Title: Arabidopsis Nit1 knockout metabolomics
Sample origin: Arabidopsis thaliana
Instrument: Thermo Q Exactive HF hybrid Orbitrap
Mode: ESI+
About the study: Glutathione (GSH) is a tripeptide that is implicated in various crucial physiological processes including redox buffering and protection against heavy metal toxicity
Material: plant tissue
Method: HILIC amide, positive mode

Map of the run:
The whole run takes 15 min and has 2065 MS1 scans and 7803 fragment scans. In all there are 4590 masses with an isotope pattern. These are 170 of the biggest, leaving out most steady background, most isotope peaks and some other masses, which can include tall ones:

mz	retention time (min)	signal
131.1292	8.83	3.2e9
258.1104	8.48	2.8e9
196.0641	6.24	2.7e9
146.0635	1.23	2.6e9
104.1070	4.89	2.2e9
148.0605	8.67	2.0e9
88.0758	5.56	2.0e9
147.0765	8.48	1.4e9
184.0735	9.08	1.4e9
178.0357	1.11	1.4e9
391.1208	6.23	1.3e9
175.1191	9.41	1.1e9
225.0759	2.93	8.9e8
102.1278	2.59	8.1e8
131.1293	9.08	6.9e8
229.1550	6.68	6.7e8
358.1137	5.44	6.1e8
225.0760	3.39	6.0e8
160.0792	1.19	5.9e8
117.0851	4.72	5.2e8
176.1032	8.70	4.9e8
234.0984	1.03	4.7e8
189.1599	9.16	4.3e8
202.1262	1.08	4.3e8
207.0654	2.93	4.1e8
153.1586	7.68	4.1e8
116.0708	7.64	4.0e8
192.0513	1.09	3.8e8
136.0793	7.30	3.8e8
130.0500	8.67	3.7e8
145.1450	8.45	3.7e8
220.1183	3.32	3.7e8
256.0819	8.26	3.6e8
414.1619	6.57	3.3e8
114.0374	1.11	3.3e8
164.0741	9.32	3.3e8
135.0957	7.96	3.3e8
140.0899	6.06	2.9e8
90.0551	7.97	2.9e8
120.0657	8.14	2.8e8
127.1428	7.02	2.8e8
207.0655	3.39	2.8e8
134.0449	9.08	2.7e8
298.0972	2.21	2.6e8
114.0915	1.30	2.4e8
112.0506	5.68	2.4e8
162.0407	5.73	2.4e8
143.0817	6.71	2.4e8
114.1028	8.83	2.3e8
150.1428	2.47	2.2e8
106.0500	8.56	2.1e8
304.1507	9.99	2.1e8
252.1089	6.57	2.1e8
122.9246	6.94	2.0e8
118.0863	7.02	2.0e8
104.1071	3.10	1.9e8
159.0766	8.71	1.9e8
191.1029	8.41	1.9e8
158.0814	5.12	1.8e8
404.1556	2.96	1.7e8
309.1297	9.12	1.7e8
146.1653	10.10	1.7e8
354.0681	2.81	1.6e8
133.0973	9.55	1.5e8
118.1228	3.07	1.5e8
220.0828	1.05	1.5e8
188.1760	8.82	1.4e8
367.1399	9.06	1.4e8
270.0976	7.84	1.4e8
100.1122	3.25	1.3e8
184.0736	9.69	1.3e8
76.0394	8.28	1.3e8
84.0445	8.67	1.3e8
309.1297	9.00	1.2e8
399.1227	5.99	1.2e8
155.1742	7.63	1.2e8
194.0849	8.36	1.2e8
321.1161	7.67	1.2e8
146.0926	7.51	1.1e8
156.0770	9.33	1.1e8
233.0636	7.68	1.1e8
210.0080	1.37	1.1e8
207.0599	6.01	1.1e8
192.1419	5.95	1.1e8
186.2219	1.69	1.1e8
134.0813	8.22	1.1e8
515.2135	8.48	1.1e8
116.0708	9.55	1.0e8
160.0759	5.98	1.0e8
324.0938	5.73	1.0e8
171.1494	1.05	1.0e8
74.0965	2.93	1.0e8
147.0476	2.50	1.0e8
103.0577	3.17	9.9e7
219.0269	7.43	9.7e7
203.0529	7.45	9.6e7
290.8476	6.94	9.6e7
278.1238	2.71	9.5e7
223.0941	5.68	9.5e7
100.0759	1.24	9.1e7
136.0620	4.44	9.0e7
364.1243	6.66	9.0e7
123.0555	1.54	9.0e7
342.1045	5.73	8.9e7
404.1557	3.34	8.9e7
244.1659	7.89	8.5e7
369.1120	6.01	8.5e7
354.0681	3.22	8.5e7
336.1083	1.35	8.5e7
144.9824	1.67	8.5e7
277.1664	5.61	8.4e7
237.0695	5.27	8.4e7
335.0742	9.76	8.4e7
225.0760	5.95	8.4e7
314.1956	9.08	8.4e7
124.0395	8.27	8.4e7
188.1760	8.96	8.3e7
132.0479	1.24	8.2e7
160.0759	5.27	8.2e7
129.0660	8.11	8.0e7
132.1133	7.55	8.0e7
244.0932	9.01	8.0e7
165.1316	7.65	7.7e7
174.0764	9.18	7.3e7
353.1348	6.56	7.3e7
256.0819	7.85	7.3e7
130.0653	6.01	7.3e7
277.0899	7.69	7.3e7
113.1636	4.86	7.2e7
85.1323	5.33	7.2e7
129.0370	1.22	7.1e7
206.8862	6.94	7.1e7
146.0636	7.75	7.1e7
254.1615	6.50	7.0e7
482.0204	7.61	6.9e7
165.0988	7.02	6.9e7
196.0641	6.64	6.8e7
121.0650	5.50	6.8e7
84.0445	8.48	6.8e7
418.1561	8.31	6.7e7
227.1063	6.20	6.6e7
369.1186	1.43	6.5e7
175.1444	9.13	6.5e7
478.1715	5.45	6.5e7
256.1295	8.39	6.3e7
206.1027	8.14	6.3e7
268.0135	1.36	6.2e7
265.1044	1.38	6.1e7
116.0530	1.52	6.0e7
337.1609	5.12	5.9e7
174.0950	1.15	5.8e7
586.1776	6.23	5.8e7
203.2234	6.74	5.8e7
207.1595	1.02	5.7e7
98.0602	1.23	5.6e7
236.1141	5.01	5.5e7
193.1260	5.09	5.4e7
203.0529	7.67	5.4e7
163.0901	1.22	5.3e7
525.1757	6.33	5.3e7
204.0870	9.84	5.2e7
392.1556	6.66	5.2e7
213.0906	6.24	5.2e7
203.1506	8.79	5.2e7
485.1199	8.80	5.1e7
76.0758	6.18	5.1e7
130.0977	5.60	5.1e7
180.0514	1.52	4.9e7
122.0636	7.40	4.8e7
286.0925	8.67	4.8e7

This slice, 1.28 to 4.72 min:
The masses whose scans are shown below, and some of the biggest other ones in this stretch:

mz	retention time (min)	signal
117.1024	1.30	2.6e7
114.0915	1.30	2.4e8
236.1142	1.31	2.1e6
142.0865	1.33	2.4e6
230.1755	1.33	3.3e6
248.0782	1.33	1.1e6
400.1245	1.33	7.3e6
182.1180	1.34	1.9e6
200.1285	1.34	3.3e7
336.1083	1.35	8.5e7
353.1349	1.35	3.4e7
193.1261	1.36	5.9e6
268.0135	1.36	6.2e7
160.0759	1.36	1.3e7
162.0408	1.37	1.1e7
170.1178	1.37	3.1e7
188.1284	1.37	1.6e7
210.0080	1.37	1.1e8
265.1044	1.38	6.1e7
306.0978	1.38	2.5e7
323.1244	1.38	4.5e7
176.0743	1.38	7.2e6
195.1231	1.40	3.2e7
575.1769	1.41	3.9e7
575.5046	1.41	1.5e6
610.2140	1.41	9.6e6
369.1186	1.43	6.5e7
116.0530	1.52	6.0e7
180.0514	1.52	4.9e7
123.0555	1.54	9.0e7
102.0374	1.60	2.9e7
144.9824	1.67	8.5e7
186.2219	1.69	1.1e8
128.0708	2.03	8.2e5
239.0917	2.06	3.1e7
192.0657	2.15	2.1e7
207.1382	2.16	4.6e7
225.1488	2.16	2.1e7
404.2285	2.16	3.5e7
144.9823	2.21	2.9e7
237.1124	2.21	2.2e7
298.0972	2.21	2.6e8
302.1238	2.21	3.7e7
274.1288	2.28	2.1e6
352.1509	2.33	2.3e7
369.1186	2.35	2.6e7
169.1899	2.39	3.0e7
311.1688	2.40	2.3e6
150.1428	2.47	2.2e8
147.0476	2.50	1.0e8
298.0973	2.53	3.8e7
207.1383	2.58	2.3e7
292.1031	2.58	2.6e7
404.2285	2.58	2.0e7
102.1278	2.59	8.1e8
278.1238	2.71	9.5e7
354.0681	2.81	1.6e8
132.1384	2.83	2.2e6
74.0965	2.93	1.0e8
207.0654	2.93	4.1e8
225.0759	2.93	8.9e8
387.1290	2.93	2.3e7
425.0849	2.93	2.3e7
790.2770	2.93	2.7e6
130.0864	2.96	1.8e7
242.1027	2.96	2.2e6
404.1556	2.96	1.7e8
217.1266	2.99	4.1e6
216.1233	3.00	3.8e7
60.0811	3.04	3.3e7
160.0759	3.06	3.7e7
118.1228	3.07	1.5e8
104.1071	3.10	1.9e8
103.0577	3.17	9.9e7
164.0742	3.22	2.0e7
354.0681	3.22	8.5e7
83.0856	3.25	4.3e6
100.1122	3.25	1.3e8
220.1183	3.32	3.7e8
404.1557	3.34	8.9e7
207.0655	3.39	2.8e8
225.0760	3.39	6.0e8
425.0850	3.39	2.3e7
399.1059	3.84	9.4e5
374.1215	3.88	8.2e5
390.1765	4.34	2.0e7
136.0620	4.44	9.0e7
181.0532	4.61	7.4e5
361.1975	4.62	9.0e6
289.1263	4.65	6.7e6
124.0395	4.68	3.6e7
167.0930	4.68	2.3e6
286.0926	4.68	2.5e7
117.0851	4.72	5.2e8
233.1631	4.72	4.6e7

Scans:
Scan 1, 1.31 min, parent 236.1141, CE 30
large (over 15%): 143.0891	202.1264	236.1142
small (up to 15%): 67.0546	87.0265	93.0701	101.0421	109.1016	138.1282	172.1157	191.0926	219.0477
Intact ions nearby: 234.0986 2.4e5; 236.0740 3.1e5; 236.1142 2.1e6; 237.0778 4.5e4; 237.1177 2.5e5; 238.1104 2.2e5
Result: Ion C10H22NOS2+, likely [M+H]+ of C10H21NOS2; structure open. Estimated probability 0.74.
Chance of each structure for C10H21NOS2 [M+H]+: 9-[(methylthio)nonyl]thiohydroximic acid, CSCCCCCCCCC(S)=NO 7%; C[S+]([O-])CCCCCCCCNC=S (in silico) 4%; none of these 89%
Fragment ions: 236.1142 = C10H22NOS2+ (precursor); 202.1264 = C10H20NOS+ loss of H2S; 191.0926 = C9H19S2+ loss of CH3NO; 172.1157 = C9H18NS+ loss of CH4OS; 143.0891 = C8H15S+ loss of C2H7NOS; 138.1282 = C9H16N+; 109.1016 = C8H13+; 101.0421 = C5H9S+; 93.0701 = C7H9+; 87.0265 = C4H7S+

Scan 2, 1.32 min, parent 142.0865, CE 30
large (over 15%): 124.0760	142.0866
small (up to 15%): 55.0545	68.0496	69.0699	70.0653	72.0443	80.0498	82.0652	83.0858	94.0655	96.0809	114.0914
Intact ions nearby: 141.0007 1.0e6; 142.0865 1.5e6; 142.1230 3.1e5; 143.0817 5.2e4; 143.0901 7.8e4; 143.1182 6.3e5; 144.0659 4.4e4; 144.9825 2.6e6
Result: Ion formula C7H12NO2+; adduct and structure open. Estimated probability 1.00.
Chance of each structure for C7H11NO2 [M+H]+: O=C1CCN2CCC(O)C12 (in silico) 7%; 2-oxa-6-azatricyclo[4.2.1.03,7]nonan-8-ol, OC1C2CN3CCC(O2)C13 7%; 6-hydroxy-2,3,5,6,7,8-hexahydropyrrolizin-1-one, O=C1CCN2CC(O)CC12 4%; none of these 82%
Fragment ions: 142.0866 = C7H12NO2+ (precursor); 124.0760 = C7H10NO+ loss of H2O; 114.0914 = C6H12NO+ loss of CO; 96.0809 = C6H10N+ loss of CH2O2; 94.0655 = C6H8N+ loss of CH4O2; 82.0652 = C5H8N+ loss of C2H4O2; 70.0653 = C4H8N+ loss of C3H4O2; 68.0496 = C4H6N+ loss of C3H6O2; 55.0545 = C4H7+ loss of C3H5NO2

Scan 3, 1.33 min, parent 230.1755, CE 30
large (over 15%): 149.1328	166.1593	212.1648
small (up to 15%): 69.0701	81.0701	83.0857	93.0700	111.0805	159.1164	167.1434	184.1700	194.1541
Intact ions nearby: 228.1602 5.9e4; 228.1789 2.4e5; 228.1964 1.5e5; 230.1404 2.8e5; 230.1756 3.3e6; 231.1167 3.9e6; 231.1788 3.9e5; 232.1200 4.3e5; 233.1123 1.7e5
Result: Ion C12H24NO3+, likely [M+H]+ of C12H23NO3; structure open. Estimated probability 0.98. Class: Fatty Acyls.
Chance of each structure for C12H23NO3 [M+H]+: 12-amino-12-oxododecanoic acid, NC(=O)CCCCCCCCCCC(=O)O (in silico) 21%; none of these 79%
Fragment ions: 212.1648 = C12H22NO2+ loss of H2O; 184.1700 = C11H22NO+ loss of CH2O2; 167.1434 = C11H19O+ loss of CH5NO2; 166.1593 = C11H20N+ loss of CH2O2 + H2O; 149.1328 = C11H17+; 83.0857 = C6H11+

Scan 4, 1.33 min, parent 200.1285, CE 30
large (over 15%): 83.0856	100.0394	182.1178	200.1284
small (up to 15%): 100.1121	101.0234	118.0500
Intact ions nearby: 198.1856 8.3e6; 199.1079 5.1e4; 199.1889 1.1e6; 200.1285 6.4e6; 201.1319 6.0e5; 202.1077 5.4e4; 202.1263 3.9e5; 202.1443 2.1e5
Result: Likely 4-(cyclohexylamino)-4-oxobutanoic acid, O=C(O)CCC(=O)NC1CCCCC1 (C10H17NO3, [M+H]+). Estimated probability 0.72. Class: Fatty Acyls.
Chance of each structure for C10H17NO3 [M+H]+: 4-(cyclohexylamino)-4-oxobutanoic acid, O=C(O)CCC(=O)NC1CCCCC1 72%; none of these 28%
Fragment ions: 200.1284 = C10H18NO3+ (precursor); 182.1178 = C10H16NO2+ loss of H2O; 100.1121 = C6H14N+ (*NC1CCCCC1); 100.0394 = C4H6NO2+; 83.0856 = C6H11+ (*C1CCCCC1)

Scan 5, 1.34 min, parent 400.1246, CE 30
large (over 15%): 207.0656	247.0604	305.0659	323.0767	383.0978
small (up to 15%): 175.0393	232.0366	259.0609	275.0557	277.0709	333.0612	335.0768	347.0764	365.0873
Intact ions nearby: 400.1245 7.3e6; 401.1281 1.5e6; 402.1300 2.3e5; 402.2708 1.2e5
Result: Ion C17H22NO10+, likely [M+NH4]+ of C17H18O10; structure open. Estimated probability 0.93.
Fragment ions: 383.0978 = C17H19O10+ loss of NH3; 365.0873 = C17H17O9+ loss of H2O + NH3; 335.0768 = C16H15O8+; 323.0767 = C15H15O8+ loss of C2H7NO2; 305.0659 = C15H13O7+; 275.0557 = C14H11O6+; 247.0604 = C13H11O5+; 207.0656 = C11H11O4+; 175.0393 = C10H7O3+

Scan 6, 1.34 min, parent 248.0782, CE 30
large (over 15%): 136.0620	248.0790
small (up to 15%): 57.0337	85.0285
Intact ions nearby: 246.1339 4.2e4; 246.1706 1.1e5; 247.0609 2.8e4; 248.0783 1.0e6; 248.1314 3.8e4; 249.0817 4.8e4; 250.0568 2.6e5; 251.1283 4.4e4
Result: Ion C10H10N5O3+, likely [M+H]+ of C10H9N5O3; structure open. Estimated probability 0.71. Class: Imidazopyrimidines.
Fragment ions: 248.0790 = C10H10N5O3+ (precursor); 136.0620 = C5H6N5+; 85.0285 = C4H5O2+; 57.0337 = C3H5O+

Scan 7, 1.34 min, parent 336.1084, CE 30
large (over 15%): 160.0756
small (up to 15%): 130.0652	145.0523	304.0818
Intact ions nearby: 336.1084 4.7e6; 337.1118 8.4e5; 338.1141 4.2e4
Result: [M+H]+ of C16H17NO7; a weak lead is COn1cc(CC2(O)C(=O)OC3C(O)COC32O)c2ccccc21 or something close to it. Estimated probability 0.55.
Fragment ions: 160.0756 = C10H10NO+; 130.0652 = C9H8N+

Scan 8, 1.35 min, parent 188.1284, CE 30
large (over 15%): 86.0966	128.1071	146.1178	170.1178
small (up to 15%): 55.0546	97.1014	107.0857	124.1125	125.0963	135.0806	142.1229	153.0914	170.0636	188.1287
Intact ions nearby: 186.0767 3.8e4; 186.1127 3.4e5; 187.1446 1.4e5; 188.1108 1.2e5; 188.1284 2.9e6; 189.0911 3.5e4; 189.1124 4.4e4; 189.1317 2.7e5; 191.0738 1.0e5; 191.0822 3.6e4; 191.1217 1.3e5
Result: Ion C9H18NO3+, likely [M+H]+ of C9H17NO3; structure open. Estimated probability 0.94. Class: Carboxylic acids and derivatives.
Fragment ions: 188.1287 = C9H18NO3+ (precursor); 170.1178 = C9H16NO2+ loss of H2O; 153.0914 = C9H13O2+ loss of H2O + NH3; 146.1178 = C7H16NO2+ loss of C2H2O; 142.1229 = C8H16NO+ loss of CH2O2; 135.0806 = C9H11O+ loss of 2 H2O + NH3; 128.1071 = C7H14NO+ loss of C2H4O2; 125.0963 = C8H13O+ loss of CH5NO2; 124.1125 = C8H14N+ loss of CH2O2 + H2O; 107.0857 = C8H11+; 97.1014 = C7H13+ loss of C2H5NO3; 86.0966 = C5H12N+; 55.0546 = C4H7+

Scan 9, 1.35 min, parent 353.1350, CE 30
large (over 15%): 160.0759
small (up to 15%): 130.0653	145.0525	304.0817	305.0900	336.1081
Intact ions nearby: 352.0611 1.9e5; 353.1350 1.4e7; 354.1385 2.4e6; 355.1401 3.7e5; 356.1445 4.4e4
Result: Appears at about the same time as scan 7, and together they fit one molecule, C16H17NO7, as [M+H]+ there and [M+NH4]+ here. So this ion is probably C16H21N2O7+.
Fragment ions: 336.1081 = C16H18NO7+ loss of NH3; 304.0817 = C15H14NO6+; 160.0759 = C10H10NO+; 130.0653 = C9H8N+

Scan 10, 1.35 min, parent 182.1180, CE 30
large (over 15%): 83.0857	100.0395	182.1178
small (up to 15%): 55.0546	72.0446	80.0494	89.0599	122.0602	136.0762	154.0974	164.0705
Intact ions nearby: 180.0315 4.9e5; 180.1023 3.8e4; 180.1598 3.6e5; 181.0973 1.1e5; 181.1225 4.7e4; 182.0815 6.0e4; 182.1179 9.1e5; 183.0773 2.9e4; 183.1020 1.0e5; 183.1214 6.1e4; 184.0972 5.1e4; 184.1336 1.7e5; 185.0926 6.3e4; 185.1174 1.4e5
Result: Elutes with scan 4, and the two masses fit one molecule, C10H17NO3, as [M+H]+ there and [M+H-H2O]+ here. So this ion is probably C10H16NO2+.
Chance of each structure for C10H15NO2 [M+H]+: O=CC=CC(=O)NC1CCCCC1 (in silico) 14%; none of these 86%
Fragment ions: 182.1178 = C10H16NO2+ (precursor); 136.0762 = C8H10NO+ loss of C2H6O; 122.0602 = C7H8NO+ loss of C3H8O; 100.0395 = C4H6NO2+ loss of C6H10; 83.0857 = C6H11+ loss of C4H5NO2; 80.0494 = C5H6N+; 72.0446 = C3H6NO+; 55.0546 = C4H7+

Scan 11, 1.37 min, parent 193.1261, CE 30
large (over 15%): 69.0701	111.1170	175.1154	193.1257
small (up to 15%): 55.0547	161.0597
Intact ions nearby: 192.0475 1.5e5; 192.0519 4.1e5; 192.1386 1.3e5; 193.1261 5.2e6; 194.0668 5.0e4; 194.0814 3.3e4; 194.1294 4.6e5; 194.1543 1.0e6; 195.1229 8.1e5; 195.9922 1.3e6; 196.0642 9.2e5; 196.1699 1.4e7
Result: Ion C9H21O2S+, likely [M+H]+ of C9H20O2S; structure open. Estimated probability 0.92.
Chance of each structure for C9H20O2S [M+H]+: C[S+]([O-])CCCCCCCCO (in silico) 9%; CCCCCC(O)CC[S+](C)[O-] (in silico) 4%; none of these 87%
Fragment ions: 193.1257 = C9H21O2S+ (precursor); 175.1154 = C9H19OS+ loss of H2O; 111.1170 = C8H15+; 69.0701 = C5H9+; 55.0547 = C4H7+

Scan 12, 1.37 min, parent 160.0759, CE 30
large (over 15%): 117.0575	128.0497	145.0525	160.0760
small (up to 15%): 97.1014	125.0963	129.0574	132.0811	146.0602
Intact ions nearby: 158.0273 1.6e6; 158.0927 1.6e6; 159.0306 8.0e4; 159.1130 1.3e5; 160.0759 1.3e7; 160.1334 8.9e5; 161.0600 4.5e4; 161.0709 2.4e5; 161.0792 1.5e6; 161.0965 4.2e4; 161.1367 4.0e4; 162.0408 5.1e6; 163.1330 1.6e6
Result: Ion formula C10H10NO+; adduct and structure open. Possibly formed in the source. Estimated probability 0.99.
Fragment ions: 160.0760 = C10H10NO+ (precursor); 146.0602 = C9H8NO+ loss of CH2; 145.0525 = C9H7NO+•; 128.0497 = C9H6N+ loss of CH4O; 117.0575 = C8H7N+•

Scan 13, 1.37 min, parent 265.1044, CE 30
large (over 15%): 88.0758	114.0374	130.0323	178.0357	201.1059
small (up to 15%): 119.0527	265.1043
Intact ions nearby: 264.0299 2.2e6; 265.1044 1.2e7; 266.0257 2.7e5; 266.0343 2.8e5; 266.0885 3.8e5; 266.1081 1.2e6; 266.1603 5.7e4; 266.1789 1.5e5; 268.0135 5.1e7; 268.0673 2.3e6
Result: Ion C10H21N2O2S2+, likely [M+H]+ of C10H20N2O2S2; structure open. Estimated probability 0.99. Class: Oxazinanes.
Chance of each structure for C10H20N2O2S2 [M+H]+: N-(4-methylsulfinylbutyl)morpholine-4-carbothioamide, CS(=O)CCCCNC(=S)N1CCOCC1 19%; none of these 81%
Fragment ions: 265.1043 = C10H21N2O2S2+ (precursor); 201.1059 = C9H17N2OS+ loss of CH4OS; 178.0357 = C6H12NOS2+ loss of C4H9NO; 130.0323 = C5H8NOS+; 114.0374 = C5H8NS+; 88.0758 = C4H10NO+

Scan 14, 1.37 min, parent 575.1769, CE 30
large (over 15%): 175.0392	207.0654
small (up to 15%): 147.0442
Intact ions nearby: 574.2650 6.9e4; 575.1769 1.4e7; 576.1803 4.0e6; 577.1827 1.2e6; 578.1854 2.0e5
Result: Ion formula C28H31O13+; adduct and structure open. Estimated probability 0.99.
Fragment ions: 207.0654 = C11H11O4+; 175.0392 = C10H7O3+

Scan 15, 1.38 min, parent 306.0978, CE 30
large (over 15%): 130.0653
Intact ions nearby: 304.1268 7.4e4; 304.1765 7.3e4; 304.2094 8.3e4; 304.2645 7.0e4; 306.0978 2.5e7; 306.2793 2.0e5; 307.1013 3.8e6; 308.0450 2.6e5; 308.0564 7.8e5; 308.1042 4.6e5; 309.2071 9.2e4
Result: Ion formula C15H16NO6+; adduct and structure open. This ion alone may not settle the call. Estimated probability 0.95.
Fragment ions: 130.0653 = C9H8N+

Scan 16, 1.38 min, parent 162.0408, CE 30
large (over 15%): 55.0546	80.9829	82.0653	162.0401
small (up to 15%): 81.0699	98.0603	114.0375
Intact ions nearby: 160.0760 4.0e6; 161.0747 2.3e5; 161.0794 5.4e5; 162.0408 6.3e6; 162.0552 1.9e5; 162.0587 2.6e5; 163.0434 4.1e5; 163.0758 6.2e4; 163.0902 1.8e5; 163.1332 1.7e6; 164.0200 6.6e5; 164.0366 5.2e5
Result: Ion formula C6H12NS2+; adduct and structure open. Estimated probability 0.99.
Fragment ions: 162.0401 = C6H12NS2+ (precursor); 114.0375 = C5H8NS+ loss of CH4S; 82.0653 = C5H8N+ loss of CH4S2; 80.9829 = CH5S2+ loss of C5H7N; 55.0546 = C4H7+

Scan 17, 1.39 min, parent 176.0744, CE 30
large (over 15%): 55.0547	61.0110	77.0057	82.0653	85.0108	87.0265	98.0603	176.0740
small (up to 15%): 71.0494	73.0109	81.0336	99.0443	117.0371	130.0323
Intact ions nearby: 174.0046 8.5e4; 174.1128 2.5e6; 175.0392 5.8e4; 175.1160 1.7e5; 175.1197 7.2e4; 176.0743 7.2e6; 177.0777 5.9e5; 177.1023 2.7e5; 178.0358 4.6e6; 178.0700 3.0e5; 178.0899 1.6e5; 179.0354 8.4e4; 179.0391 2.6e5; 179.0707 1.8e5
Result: Ion formula C7H14NO2S+; adduct and structure open. Estimated probability 0.98.
Fragment ions: 176.0740 = C7H14NO2S+ (precursor); 130.0323 = C5H8NOS+ loss of C2H6O; 117.0371 = C5H9OS+ loss of C2H5NO; 99.0443 = C5H7O2+ loss of C2H7NS; 98.0603 = C5H8NO+ loss of C2H6OS; 87.0265 = C4H7S+ loss of C3H7NO2; 85.0108 = C4H5S+ loss of C3H9NO2; 82.0653 = C5H8N+ loss of C2H6O2S; 81.0336 = C5H5O+; 77.0057 = C2H5OS+ loss of C5H9NO; 73.0109 = C3H5S+; 71.0494 = C4H7O+; 61.0110 = C2H5S+; 55.0547 = C4H7+

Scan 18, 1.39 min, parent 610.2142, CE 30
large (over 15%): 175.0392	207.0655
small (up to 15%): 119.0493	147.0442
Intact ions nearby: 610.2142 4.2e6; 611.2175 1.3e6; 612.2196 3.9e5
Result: [M+NH4]+ of C28H32O14: Disinapoyl Hexoside, COc1cc(C=CC(=O)OC2OC(CO)C(O)C(O)C2OC(=O)C=Cc2cc(OC)c(O)c(OC)c2)cc(OC)c1O, or an isomer much like it. Estimated probability 0.96. Class: Cinnamic acids and derivatives.
Chance of each structure for C28H32O14 [M+NH4]+: Disinapoyl Hexoside, COc1cc(C=CC(=O)OC2OC(CO)C(O)C(O)C2OC(=O)C=Cc2cc(OC)c(O)c(OC)c2)cc(OC)c1O 25%; COc1cc(C=CC(=O)OC2OC(CO)C(O)C(OC(=O)C=Cc3cc(OC)c(O)c(OC)c3)C2O)cc(OC)c1O 17%; COc1cc(C=CC(=O)OCC2OC(O)C(O)C(OC(=O)C=Cc3cc(OC)c(O)c(OC)c3)C2O)cc(OC)c1O (in silico) 4%; COc1cc(C=CC(=O)OCC2OC(OC(=O)C=Cc3cc(OC)c(O)c(OC)c3)C(O)C(O)C2O)cc(OC)c1O 3%; none of these 51%
Fragment ions: 207.0655 = C11H11O4+; 175.0392 = C10H7O3+; 147.0442 = C9H7O2+

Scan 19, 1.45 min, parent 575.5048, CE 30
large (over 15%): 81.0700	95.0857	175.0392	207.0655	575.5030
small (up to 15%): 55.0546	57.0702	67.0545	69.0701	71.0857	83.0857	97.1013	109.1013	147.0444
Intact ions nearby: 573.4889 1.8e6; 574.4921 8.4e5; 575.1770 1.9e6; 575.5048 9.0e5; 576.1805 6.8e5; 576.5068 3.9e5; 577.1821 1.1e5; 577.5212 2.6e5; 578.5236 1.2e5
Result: Ion formula probably C37H67O4+. The call may need more than this one scan. The spectrum may be mixed.

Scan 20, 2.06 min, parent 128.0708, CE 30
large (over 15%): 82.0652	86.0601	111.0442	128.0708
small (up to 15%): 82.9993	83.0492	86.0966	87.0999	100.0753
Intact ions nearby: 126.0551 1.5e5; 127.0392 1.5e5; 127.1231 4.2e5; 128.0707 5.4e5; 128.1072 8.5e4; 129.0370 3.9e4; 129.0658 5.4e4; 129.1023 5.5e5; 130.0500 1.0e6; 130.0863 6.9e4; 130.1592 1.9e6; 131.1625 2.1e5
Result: Ion formula C6H10NO2+; adduct and structure open. A better scan would help confirm this. Estimated probability 0.98.
Fragment ions: 128.0708 = C6H10NO2+ (precursor); 111.0442 = C6H7O2+ loss of NH3; 100.0753 = C5H10NO+ loss of CO; 86.0601 = C4H8NO+ loss of C2H2O; 83.0492 = C5H7O+ loss of CH3NO; 82.0652 = C5H8N+ loss of CH2O2

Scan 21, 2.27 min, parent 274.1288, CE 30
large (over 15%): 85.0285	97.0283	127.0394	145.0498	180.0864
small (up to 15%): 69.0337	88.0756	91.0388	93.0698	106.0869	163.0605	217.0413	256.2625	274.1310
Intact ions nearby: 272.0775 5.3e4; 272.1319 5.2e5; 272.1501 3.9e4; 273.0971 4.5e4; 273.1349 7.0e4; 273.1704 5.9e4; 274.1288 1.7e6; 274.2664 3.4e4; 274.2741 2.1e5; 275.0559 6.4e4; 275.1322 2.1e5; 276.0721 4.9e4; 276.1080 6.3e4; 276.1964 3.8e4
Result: [M+NH4]+ of C12H16O6; a weak lead is phenylglucoside, OCC1OC(Oc2ccccc2)C(O)C(O)C1O or something close to it. Estimated probability 0.53. Class: Phenol ethers.
Fragment ions: 274.1310 = C12H20NO6+ (precursor); 180.0864 = C6H14NO5+ loss of C6H6O; 163.0605 = C6H11O5+; 145.0498 = C6H9O4+; 127.0394 = C6H7O3+; 97.0283 = C5H5O2+; 93.0698 = C7H9+; 91.0388 = C3H7O3+; 85.0285 = C4H5O2+; 69.0337 = C4H5O+

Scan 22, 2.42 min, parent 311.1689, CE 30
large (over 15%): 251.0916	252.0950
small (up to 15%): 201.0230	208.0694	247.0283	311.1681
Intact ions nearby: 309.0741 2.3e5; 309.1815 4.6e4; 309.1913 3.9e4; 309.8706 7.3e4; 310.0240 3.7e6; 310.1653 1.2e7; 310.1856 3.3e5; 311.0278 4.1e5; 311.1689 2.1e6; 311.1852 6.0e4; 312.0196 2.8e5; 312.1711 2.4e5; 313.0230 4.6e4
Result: Ion formula C16H24NO5+; adduct and structure open. What was isolated is the M+1 isotope of that ion.

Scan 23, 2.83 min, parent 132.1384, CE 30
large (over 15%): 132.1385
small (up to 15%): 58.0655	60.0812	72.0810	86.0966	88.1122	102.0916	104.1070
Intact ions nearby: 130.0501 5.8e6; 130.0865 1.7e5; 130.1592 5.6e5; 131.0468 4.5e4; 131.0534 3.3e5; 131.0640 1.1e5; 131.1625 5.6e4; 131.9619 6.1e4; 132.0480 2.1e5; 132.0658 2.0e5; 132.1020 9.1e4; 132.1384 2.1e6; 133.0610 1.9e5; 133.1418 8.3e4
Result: Ion formula C7H18NO+; adduct and structure open. Estimated probability 1.00.
Fragment ions: 132.1385 = C7H18NO+ (precursor); 104.1070 = C5H14NO+ loss of C2H4; 102.0916 = C5H12NO+ loss of C2H6; 88.1122 = C5H14N+ loss of C2H4O; 86.0966 = C5H12N+ loss of C2H6O; 72.0810 = C4H10N+ loss of C3H8O; 60.0812 = C3H10N+ loss of C4H8O; 58.0655 = C3H8N+ loss of C4H10O

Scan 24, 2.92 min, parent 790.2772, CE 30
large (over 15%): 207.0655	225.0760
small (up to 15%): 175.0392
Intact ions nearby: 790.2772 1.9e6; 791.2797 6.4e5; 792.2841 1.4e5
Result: Ion C34H48NO20+, likely [M+NH4]+ of C34H44O20; structure open. Estimated probability 0.97.
Fragment ions: 225.0760 = C11H13O5+; 207.0655 = C11H11O4+; 175.0392 = C10H7O3+

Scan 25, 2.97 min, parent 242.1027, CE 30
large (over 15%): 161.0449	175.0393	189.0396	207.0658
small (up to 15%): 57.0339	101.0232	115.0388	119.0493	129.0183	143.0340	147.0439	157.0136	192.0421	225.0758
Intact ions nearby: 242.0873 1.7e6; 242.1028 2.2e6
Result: Sinapic acid, COc1cc(C=CC(=O)O)cc(OC)c1O; C11H12O5, [M+NH4]+. No standard was run. Estimated probability 0.91. Class: Cinnamic acids and derivatives.
Chance of each structure for C11H12O5 [M+NH4]+: Sinapic acid, COc1cc(C=CC(=O)O)cc(OC)c1O 91%; 3-(3-hydroxy-4,5-dimethoxyphenyl)prop-2-enoic acid, COc1cc(C=CC(=O)O)cc(O)c1OC 5%; none of these 4%
Fragment ions: 225.0758 = C11H13O5+ loss of NH3; 207.0658 = C11H11O4+ loss of H2O + NH3; 175.0393 = C10H7O3+; 161.0449 = C6H9O5+ loss of C5H7N; 157.0136 = C6H5O5+ loss of C5H11N; 147.0439 = C9H7O2+ coumaroyl acylium; 143.0340 = C6H7O4+ loss of C5H9NO; 129.0183 = C5H5O4+; 119.0493 = C8H7O+; 115.0388 = C5H7O3+; 101.0232 = C4H5O3+; 57.0339 = C3H5O+

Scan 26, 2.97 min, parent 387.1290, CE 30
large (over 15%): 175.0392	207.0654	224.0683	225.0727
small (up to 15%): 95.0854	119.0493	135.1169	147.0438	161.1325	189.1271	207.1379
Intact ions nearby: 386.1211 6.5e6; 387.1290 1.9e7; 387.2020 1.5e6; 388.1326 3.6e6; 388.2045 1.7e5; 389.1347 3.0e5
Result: [M+H]+ of C17H22O10; a weak lead is Sinapoylhexoside, COc1cc(C=CC(=O)OC2OC(CO)C(O)C(O)C2O)cc(OC)c1O or something close to it. Estimated probability 0.68.
Chance of each structure for C17H22O10 [M+H]+: Sinapoylhexoside, COc1cc(C=CC(=O)OC2OC(CO)C(O)C(O)C2O)cc(OC)c1O 25%; Sinapic acid O-glucoside, COc1cc(C=CC(=O)O)cc(OC)c1OC1OC(CO)C(O)C(O)C1O 5%; none of these 70%
Fragment ions: 224.0683 = C11H12O5+•; 207.1379 = C13H19O2+; 207.0654 = C11H11O4+; 189.1271 = C13H17O+; 175.0392 = C10H7O3+; 161.1325 = C12H17+; 147.0438 = C9H7O2+

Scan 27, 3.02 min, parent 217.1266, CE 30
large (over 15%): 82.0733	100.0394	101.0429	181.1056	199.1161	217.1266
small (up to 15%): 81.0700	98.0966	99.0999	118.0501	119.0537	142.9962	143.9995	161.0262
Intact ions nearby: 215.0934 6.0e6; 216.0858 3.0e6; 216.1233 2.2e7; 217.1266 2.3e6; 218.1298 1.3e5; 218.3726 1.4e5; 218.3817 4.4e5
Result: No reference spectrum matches. No confident formula. Neutral losses: H2O to 199.1161, 2 H2O to 181.1056. Low-mass fragments fit 81.0700 C6H9+.

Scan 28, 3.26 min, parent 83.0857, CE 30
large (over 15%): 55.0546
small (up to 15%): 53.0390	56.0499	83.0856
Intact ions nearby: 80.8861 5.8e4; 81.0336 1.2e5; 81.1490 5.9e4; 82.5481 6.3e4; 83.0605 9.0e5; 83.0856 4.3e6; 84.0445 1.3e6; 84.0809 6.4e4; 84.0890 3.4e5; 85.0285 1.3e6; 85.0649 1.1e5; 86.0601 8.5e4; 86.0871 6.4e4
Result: Ion formula C6H11+; adduct and structure open. Estimated probability 0.99.
Fragment ions: 83.0856 = C6H11+ (precursor); 55.0546 = C4H7+ loss of C2H4

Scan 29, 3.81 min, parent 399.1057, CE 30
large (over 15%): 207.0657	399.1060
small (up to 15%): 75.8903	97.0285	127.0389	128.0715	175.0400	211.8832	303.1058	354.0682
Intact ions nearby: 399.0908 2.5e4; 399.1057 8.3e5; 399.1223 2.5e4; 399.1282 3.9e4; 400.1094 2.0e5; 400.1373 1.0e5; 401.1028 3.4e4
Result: Ion C16H24KO9+, likely [M+K]+ of C16H24O9; structure open. This ion alone may not settle the call. Estimated probability 0.91.
Fragment ions: 399.1060 = C16H24KO9+ (precursor); 207.0657 = C11H11O4+; 175.0400 = C10H7O3+; 127.0389 = C6H7O3+; 97.0285 = C5H5O2+

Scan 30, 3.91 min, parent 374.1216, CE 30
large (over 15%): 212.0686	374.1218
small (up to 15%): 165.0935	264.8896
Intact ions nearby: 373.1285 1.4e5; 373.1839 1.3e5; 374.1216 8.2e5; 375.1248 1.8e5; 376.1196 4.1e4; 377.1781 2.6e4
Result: Ion C14H25KNO8+, likely [M+K]+ of C14H25NO8; structure open. Estimated probability 0.92. Class: Carboxylic acids and derivatives. This ion alone may not settle the call.
Fragment ions: 374.1218 = C14H25KNO8+ (precursor); 212.0686 = C8H15KNO3+

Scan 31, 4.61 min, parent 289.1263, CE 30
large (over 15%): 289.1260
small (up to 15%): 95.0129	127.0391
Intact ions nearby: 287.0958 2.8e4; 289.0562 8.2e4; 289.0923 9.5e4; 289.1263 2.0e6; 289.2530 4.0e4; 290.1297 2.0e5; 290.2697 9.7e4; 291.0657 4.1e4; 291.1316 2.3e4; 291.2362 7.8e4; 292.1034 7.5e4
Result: Ion C11H22NaO7+, likely [M+Na]+ of C11H22O7; structure open. This ion alone may not settle the call. Estimated probability 0.92.
Fragment ions: 289.1260 = C11H22NaO7+ (precursor); 127.0391 = C6H7O3+; 95.0129 = C5H3O2+

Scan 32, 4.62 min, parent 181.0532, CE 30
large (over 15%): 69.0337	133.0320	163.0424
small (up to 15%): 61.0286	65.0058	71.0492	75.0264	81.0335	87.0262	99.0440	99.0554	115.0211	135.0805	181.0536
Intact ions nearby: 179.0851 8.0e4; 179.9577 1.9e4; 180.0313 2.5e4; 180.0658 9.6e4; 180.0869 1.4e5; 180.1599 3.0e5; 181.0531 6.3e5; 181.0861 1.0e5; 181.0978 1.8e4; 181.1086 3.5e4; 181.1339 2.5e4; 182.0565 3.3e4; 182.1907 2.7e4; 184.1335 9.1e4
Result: Ion C6H13O4S+, likely [M+H]+ of C6H12O4S; structure open. Estimated probability 0.84.
Chance of each structure for C6H12O4S [M+H]+: C[S+]([O-])C=CC(O)C(O)CO (in silico) 7%; 5-(hydroxymethyl)-3-methylsulfanyloxolane-2,4-diol, CSC1C(O)OC(CO)C1O 4%; 2-(hydroxymethyl)-4-methylsulfanyloxolane-3,4-diol, CSC1(O)COC(CO)C1O 3%; none of these 86%
Fragment ions: 181.0536 = C6H13O4S+ (precursor); 163.0424 = C6H11O3S+ loss of H2O; 133.0320 = C5H9O2S+ loss of CH4O2; 115.0211 = C5H7OS+; 99.0440 = C5H7O2+; 87.0262 = C4H7S+ loss of C2H6O4; 81.0335 = C5H5O+; 75.0264 = C3H7S+; 71.0492 = C4H7O+; 69.0337 = C4H5O+; 65.0058 = CH5OS+; 61.0286 = C2H5O2+

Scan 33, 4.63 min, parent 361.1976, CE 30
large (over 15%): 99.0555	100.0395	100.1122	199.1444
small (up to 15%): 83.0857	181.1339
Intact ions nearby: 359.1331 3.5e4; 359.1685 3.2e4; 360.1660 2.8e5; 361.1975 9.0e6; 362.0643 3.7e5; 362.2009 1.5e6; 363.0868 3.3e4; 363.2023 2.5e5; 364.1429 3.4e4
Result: Ion C16H29N2O7+, likely [M+H]+ of C16H28N2O7; structure open. Estimated probability 0.96.
Fragment ions: 199.1444 = C10H19N2O2+; 100.1122 = C6H14N+; 100.0395 = C4H6NO2+; 99.0555 = C4H7N2O+; 83.0857 = C6H11+

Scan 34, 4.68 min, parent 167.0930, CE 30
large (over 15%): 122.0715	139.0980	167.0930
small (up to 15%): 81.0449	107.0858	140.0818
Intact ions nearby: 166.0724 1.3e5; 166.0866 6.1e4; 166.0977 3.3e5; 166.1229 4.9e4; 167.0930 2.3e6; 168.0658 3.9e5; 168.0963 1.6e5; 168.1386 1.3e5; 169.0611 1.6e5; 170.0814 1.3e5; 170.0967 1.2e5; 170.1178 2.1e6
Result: Ion formula C7H11N4O+; adduct and structure open. Estimated probability 1.00.
Fragment ions: 167.0930 = C7H11N4O+ (precursor); 140.0818 = C6H10N3O+ loss of HCN; 139.0980 = C6H11N4+ loss of CO; 122.0715 = C6H8N3+ loss of CH3NO; 81.0449 = C4H5N2+ loss of C3H6N2O

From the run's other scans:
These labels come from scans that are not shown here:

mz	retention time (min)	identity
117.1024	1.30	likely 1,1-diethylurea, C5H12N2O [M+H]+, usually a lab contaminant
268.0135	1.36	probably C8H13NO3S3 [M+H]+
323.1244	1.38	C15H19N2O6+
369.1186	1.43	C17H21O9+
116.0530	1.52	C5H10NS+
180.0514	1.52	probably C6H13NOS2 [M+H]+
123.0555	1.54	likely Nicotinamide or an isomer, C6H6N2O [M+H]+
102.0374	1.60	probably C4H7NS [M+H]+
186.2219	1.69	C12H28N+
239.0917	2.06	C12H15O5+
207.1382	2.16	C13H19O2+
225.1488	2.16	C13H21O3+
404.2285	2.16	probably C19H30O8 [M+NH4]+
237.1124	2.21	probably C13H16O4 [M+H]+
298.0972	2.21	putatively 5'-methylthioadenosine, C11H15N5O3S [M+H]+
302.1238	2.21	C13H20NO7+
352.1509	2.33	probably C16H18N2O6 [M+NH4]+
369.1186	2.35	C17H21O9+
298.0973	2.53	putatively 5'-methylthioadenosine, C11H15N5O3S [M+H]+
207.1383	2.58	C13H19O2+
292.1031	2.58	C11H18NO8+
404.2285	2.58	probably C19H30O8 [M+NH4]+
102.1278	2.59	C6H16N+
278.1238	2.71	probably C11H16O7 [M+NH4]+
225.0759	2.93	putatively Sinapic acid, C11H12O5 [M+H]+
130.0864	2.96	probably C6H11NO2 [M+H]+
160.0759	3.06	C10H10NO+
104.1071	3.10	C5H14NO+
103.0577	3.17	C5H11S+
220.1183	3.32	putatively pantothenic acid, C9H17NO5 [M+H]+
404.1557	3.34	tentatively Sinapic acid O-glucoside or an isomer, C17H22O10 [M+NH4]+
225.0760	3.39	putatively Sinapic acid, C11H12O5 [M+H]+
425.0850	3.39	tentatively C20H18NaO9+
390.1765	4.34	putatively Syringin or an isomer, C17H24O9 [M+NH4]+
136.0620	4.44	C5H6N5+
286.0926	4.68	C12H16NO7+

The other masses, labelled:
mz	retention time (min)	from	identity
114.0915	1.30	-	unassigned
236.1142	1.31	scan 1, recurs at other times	probably C10H21NOS2 [M+H]+ (perhaps background, or a peak's tail)
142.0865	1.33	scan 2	C7H12NO2+
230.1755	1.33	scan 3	probably C12H23NO3 [M+H]+
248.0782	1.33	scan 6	probably C10H9N5O3 [M+H]+
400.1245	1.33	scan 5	probably C17H18O10 [M+NH4]+
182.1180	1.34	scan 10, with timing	probably [M+H-H2O]+ of the molecule that gives 200.1285 (likely 4-(cyclohexylamino)-4-oxobutanoic acid)
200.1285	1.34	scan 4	likely 4-(cyclohexylamino)-4-oxobutanoic acid, C10H17NO3 [M+H]+
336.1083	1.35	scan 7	tentatively COn1cc(CC2(O)C(=O)OC3C(O)COC32O)c2ccccc21 or an isomer, C16H17NO7 [M+H]+
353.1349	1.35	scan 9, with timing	probably [M+NH4]+ of the molecule that gives 336.1083 (tentatively COn1cc(CC2(O)C(=O)OC3C(O)COC32O)c2ccccc21 or an isomer)
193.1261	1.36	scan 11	probably C9H20O2S [M+H]+
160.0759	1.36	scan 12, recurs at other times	C10H10NO+ (perhaps background, or a peak's tail)
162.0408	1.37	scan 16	C6H12NS2+
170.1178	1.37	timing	probably [M+H-H2O]+ of the molecule that gives 188.1284 (C9H17NO3)
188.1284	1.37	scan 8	probably C9H17NO3 [M+H]+
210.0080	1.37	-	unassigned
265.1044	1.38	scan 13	probably C10H20N2O2S2 [M+H]+
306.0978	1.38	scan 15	probably C15H16NO6+
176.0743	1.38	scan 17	C7H14NO2S+
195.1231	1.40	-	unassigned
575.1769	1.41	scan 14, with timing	probably [M+H-H2O]+ of the molecule that gives 610.2140 (Disinapoyl Hexoside or an isomer)
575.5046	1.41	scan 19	tentatively C37H67O4+ (the spectrum may be mixed)
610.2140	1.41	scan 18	Disinapoyl Hexoside or an isomer, C28H32O14 [M+NH4]+
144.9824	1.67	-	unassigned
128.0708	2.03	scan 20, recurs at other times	probably C6H10NO2+ (perhaps background, or a peak's tail)
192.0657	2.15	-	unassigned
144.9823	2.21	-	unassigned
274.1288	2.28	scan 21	tentatively phenylglucoside or an isomer, C12H16O6 [M+NH4]+
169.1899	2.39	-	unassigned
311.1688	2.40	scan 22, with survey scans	probably an isotope peak of 310.1653
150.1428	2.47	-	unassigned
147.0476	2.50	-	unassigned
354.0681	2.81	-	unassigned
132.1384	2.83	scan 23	C7H18NO+
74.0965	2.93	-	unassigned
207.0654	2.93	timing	probably [M+H-H2O]+ of the molecule that gives 225.0759 (putatively Sinapic acid)
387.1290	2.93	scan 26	tentatively Sinapoylhexoside or an isomer, C17H22O10 [M+H]+
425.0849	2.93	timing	probably [M+K]+ of the molecule that gives 387.1290 (tentatively Sinapoylhexoside or an isomer)
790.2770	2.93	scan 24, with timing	probably [2M+NH4]+ of the molecule that gives 387.1290 (tentatively Sinapoylhexoside or an isomer)
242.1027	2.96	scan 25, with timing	probably [M+NH4]+ of the molecule that gives 225.0759 (putatively Sinapic acid)
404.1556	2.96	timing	probably [M+NH4]+ of the molecule that gives 387.1290 (tentatively Sinapoylhexoside or an isomer)
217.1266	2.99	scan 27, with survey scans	probably an isotope peak of 216.1233
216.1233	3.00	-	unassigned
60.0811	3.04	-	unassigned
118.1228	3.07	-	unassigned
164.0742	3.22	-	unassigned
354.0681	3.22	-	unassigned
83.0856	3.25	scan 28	C6H11+
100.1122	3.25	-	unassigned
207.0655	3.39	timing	probably [M+H-H2O]+ of the molecule that gives 225.0760 (putatively Sinapic acid)
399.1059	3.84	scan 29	probably C16H24O9 [M+K]+
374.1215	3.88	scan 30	probably C14H25NO8 [M+K]+
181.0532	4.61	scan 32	probably C6H12O4S [M+H]+
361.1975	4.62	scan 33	probably C16H28N2O7 [M+H]+
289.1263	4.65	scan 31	probably C11H22O7 [M+Na]+
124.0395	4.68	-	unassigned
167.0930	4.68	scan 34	C7H11N4O+
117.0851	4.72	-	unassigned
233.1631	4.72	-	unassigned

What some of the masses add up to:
- At 1.34 min, 2 masses probably come from one molecule, likely 4-(cyclohexylamino)-4-oxobutanoic acid (C10H17NO3): 200.1285 [M+H]+ and 182.1180 [M+H-H2O]+.
- At 1.35 min, 2 masses probably come from one molecule, tentatively COn1cc(CC2(O)C(=O)OC3C(O)COC32O)c2ccccc21 or an isomer (C16H17NO7): 336.1083 [M+H]+ and 353.1349 [M+NH4]+.
- At 1.37 min, 2 masses probably come from one molecule, C9H17NO3: 188.1284 [M+H]+ and 170.1178 [M+H-H2O]+.
- At 1.41 min, 2 masses probably come from one molecule, Disinapoyl Hexoside or an isomer (C28H32O14): 610.2140 [M+NH4]+ and 575.1769 [M+H-H2O]+.
- At 2.93 min, 3 masses probably come from one molecule, putatively Sinapic acid (C11H12O5): 225.0759 [M+H]+, 242.1027 [M+NH4]+ and 207.0654 [M+H-H2O]+.
- At 2.93 min, 4 masses probably come from one molecule, tentatively Sinapoylhexoside or an isomer (C17H22O10): 387.1290 [M+H]+, 404.1556 [M+NH4]+, 425.0849 [M+K]+ and 790.2770 [2M+NH4]+.
- At 3.39 min, 2 masses probably come from one molecule, putatively Sinapic acid (C11H12O5): 225.0760 [M+H]+ and 207.0655 [M+H-H2O]+.